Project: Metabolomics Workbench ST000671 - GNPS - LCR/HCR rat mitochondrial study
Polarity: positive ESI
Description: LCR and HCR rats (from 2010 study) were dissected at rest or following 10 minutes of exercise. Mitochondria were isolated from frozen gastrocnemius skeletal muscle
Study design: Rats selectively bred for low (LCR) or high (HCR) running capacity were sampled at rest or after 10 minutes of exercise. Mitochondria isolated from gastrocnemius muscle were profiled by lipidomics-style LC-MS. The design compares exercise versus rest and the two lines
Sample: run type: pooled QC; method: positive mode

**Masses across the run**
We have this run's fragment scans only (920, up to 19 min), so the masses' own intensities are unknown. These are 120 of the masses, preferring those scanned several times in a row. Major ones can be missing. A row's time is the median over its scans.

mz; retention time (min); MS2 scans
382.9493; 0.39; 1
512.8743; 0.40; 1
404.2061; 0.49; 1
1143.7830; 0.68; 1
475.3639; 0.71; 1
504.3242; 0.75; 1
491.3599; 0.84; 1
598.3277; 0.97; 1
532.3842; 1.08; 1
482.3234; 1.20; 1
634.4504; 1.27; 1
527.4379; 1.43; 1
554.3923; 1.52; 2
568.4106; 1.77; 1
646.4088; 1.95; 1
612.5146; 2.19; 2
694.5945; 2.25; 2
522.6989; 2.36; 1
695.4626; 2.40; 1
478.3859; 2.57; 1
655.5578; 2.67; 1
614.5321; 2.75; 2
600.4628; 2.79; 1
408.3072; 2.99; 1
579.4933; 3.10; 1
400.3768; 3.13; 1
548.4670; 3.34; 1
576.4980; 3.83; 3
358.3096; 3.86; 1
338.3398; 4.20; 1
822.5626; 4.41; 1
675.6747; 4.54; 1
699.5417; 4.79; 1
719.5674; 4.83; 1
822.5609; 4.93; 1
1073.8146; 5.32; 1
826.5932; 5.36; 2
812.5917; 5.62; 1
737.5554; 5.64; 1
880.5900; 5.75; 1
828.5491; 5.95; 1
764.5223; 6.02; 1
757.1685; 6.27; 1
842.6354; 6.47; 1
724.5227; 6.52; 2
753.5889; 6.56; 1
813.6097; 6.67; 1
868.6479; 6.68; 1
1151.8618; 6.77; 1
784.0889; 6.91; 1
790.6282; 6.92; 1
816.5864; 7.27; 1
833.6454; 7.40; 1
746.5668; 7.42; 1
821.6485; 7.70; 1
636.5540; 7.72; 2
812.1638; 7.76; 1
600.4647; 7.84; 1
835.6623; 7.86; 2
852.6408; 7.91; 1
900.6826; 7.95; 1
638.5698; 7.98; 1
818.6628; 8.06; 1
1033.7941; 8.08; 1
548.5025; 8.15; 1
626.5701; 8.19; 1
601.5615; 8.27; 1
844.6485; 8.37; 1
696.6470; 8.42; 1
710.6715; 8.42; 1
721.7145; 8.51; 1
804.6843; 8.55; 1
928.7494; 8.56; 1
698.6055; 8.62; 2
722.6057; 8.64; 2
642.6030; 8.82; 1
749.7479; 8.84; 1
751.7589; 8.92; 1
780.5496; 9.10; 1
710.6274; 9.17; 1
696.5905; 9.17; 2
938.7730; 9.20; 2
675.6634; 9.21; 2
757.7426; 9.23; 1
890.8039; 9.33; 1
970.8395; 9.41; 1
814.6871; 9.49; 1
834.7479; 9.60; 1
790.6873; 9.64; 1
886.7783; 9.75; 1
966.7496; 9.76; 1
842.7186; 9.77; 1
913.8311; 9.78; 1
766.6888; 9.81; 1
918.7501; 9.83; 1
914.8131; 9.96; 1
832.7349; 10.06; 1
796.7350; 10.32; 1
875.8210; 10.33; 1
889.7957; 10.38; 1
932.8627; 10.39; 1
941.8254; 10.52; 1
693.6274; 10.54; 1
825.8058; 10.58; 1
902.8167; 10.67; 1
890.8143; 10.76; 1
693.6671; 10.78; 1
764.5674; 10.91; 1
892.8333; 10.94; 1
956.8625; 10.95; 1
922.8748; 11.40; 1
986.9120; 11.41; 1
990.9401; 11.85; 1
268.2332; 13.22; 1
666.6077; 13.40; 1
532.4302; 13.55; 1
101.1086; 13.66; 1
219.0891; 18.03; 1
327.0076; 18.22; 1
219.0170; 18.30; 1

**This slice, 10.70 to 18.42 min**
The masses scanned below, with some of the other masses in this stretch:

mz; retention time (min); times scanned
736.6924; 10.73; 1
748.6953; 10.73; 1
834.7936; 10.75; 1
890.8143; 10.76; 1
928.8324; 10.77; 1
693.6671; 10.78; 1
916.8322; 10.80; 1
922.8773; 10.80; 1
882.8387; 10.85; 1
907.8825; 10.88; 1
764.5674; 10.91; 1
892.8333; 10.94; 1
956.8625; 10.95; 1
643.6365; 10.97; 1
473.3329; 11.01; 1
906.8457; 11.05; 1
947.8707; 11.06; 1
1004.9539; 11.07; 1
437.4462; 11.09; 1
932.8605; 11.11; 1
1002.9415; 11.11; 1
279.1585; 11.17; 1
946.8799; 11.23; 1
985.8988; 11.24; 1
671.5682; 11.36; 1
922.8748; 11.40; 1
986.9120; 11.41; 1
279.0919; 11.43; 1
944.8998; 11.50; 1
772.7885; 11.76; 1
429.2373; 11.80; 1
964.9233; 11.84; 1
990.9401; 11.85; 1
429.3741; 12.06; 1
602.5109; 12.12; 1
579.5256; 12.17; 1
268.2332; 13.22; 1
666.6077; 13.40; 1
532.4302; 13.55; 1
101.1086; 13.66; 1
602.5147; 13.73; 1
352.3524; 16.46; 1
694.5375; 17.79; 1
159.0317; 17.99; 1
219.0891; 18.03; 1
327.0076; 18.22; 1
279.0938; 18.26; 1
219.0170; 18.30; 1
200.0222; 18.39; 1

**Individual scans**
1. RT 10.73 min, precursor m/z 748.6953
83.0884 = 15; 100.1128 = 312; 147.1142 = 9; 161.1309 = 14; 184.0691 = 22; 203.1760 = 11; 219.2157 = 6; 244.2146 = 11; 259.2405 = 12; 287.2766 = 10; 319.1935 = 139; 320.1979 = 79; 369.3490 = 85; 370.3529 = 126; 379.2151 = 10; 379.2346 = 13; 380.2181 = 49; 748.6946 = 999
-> Tentative composition C51H90NO2+. Estimated probability 0.43.
Peak assignments:
  748.6946 precursor
  369.3490 C27H45+

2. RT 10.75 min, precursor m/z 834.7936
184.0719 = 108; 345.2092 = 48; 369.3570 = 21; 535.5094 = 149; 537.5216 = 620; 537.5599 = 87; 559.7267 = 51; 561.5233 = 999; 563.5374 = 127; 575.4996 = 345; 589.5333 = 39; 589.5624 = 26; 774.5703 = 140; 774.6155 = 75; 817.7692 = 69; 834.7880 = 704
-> Likely formula C53H100O5 ([M+NH4]+, ion C53H104NO5+). Estimated probability 0.98. Likely class: Glycerolipids.
Peak assignments:
  834.7880 precursor
  817.7692 C53H101O5+
  563.5374 C37H71O3+
  561.5233 C37H69O3+
  537.5599 C36H73O2+
  537.5216 C35H69O3+
  535.5094 C35H67O3+

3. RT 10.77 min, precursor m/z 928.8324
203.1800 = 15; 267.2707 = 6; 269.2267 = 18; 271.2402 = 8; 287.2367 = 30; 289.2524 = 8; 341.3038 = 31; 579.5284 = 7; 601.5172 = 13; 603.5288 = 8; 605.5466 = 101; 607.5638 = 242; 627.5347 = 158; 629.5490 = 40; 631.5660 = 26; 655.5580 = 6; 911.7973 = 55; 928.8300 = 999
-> The ion is C59H110NO6+. Estimated probability 0.99. Likely class: Glycerolipids.
Peak assignments:
  928.8300 precursor
  631.5660 C41H75O4+
  629.5490 C41H73O4+
  627.5347 C41H71O4+
  607.5638 C39H75O4+
  605.5466 C39H73O4+
  601.5172 C39H69O4+
  341.3038 C21H41O3+
  287.2367 C20H31O+
  269.2267 C20H29+
  203.1800 C15H23+

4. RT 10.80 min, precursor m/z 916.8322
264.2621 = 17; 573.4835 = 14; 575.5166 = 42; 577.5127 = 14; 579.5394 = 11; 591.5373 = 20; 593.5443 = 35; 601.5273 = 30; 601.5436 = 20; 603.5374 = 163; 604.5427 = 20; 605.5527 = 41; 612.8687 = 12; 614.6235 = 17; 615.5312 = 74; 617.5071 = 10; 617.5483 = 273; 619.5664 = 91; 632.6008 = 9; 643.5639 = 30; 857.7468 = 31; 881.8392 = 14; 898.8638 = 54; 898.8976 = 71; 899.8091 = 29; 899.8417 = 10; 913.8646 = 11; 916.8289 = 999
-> Level 3: TG 55:3 | C58H106O6 | [M+NH4]+.
Peak assignments:
  916.8289 precursor
  899.8091 C58H107O6+
  643.5639 C42H75O4+
  619.5664 C40H75O4+
  617.5483 C40H73O4+
  615.5312 C40H71O4+
  614.6235 C42H80NO+
  605.5527 C39H73O4+
  603.5374 C39H71O4+
  591.5373 C38H71O4+

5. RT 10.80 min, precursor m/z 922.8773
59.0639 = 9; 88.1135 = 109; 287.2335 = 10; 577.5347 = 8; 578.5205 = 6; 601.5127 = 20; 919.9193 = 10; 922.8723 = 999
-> Tentative composition C58H116NO6+. This scan alone may not settle the call.

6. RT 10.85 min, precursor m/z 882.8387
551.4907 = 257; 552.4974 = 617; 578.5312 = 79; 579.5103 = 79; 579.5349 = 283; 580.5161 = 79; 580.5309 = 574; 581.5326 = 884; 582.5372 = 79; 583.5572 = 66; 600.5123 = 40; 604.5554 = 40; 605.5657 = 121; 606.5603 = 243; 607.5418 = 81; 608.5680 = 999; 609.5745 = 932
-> Tentative composition C55H110NO6+. What was isolated is the M+2 isotope of that ion.

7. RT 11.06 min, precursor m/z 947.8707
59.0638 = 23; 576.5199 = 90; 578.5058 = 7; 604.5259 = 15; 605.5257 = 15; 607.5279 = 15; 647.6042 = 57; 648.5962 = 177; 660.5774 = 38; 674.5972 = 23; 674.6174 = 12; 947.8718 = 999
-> Tentative composition C59H115N2O6+. Estimated probability 0.67.
Peak assignments:
  947.8718 precursor
  674.5972 C42H78N2O4+•
  660.5774 C41H76N2O4+•
  648.5962 C41H78NO4+
  647.6042 C41H79N2O3+
  607.5279 C38H71O5+
  605.5257 C37H69N2O4+
  604.5259 C38H70NO4+
  576.5199 C33H70NO6+

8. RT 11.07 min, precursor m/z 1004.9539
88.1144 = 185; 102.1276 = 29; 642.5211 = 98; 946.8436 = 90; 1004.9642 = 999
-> Tentative composition C64H126NO6+.

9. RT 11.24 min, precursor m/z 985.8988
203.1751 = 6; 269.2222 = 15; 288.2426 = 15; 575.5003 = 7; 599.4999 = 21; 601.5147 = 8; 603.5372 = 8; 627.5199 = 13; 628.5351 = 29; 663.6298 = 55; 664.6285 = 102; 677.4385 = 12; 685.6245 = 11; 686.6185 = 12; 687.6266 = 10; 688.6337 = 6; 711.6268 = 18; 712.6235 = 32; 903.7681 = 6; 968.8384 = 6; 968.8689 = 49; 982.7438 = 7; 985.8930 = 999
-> The ion is C63H118NO6+. Estimated probability 0.93. Likely class: Glycerolipids. What was isolated is the M+1 isotope of that ion.

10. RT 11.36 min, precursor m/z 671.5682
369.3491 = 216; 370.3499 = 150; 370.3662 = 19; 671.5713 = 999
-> Tentative composition C42H75N2O4+. Estimated probability 0.51.
Peak assignments:
  671.5713 precursor
  370.3662 C23H48NO2+

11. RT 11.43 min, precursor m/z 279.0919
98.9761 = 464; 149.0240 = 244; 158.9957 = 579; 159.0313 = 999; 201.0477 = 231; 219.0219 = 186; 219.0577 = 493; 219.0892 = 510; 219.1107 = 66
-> Reads as metal adduct ion. Estimated probability 0.62.

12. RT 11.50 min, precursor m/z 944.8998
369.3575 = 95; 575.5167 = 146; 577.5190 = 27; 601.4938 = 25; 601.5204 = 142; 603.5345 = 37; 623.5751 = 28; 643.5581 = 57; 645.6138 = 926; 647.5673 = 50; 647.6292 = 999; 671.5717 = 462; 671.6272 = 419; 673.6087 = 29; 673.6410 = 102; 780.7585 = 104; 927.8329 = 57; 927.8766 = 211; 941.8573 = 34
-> Tentative composition C61H118NO5+. This ion alone may not settle the call. Estimated probability 0.90.
Peak assignments:
  927.8766 C61H115O5+
  673.6410 C44H83NO3+•
  647.6292 C43H83O3+
  645.6138 C43H81O3+

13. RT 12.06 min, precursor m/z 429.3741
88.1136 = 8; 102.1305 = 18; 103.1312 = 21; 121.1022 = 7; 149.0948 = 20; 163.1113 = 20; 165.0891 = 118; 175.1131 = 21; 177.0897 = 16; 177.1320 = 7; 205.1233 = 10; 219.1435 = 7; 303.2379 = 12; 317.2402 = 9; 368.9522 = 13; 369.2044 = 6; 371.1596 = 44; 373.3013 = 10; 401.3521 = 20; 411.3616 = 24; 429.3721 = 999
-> The ion is C29H49O2+. This scan alone may not settle the call.

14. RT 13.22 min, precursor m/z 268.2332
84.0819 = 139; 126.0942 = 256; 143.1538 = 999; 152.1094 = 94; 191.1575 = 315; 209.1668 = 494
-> No confident match or formula.

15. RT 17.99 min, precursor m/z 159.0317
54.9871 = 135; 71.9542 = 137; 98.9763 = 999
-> Reads as inorganic or metal-containing ion. Estimated probability 0.80.

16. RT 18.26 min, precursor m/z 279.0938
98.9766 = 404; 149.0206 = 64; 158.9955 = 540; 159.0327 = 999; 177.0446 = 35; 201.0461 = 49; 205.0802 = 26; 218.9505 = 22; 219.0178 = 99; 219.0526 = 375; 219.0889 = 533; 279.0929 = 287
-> Reads as metal adduct ion. Estimated probability 0.62.

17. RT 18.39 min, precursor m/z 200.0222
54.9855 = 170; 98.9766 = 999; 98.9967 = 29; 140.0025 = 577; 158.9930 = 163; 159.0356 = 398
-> Likely calcium adduct ion: CaC6H10NO4+. Estimated probability 0.80.

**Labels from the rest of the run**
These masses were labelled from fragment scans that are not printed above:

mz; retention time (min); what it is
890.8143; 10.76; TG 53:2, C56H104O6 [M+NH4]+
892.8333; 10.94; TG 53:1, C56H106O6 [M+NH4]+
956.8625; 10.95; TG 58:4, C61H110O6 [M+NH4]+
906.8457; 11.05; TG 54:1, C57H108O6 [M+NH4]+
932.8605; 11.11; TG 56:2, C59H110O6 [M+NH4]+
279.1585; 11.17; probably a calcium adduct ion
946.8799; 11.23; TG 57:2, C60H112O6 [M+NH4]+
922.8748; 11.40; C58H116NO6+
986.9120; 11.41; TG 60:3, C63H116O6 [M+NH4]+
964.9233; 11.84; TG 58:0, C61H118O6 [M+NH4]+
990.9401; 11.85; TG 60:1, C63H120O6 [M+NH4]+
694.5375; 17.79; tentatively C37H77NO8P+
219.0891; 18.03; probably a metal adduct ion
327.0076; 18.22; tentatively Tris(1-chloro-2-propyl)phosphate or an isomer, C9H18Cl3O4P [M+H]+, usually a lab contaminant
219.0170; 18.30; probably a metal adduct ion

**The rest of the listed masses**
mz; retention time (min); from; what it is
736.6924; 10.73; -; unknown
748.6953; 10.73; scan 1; tentatively C51H90NO2+
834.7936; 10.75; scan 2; probably C53H100O5 [M+NH4]+
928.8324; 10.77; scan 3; C59H110NO6+
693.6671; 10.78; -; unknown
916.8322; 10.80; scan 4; TG 55:3, C58H106O6 [M+NH4]+
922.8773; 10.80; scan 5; tentatively C58H116NO6+
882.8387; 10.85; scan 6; perhaps an isotope peak of C55H110NO6+
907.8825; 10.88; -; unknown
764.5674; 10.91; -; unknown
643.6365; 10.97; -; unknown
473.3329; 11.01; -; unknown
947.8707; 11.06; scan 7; tentatively C59H115N2O6+
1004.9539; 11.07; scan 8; tentatively C64H126NO6+
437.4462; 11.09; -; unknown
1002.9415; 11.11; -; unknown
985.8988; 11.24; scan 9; perhaps an isotope peak of C63H118NO6+
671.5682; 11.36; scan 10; tentatively C42H75N2O4+
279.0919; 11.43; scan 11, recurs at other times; probably a metal adduct ion (perhaps background, or a peak's tail)
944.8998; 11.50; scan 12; tentatively C61H118NO5+
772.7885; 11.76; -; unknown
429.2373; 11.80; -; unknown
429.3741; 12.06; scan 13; probably C29H49O2+
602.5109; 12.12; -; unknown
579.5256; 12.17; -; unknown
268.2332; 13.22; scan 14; unknown
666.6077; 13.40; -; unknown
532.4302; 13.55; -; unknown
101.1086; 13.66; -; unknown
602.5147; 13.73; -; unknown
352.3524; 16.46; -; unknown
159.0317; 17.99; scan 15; probably an inorganic or metal-containing ion
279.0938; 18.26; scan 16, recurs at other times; probably a metal adduct ion (perhaps background, or a peak's tail)
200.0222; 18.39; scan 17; probably a calcium adduct ion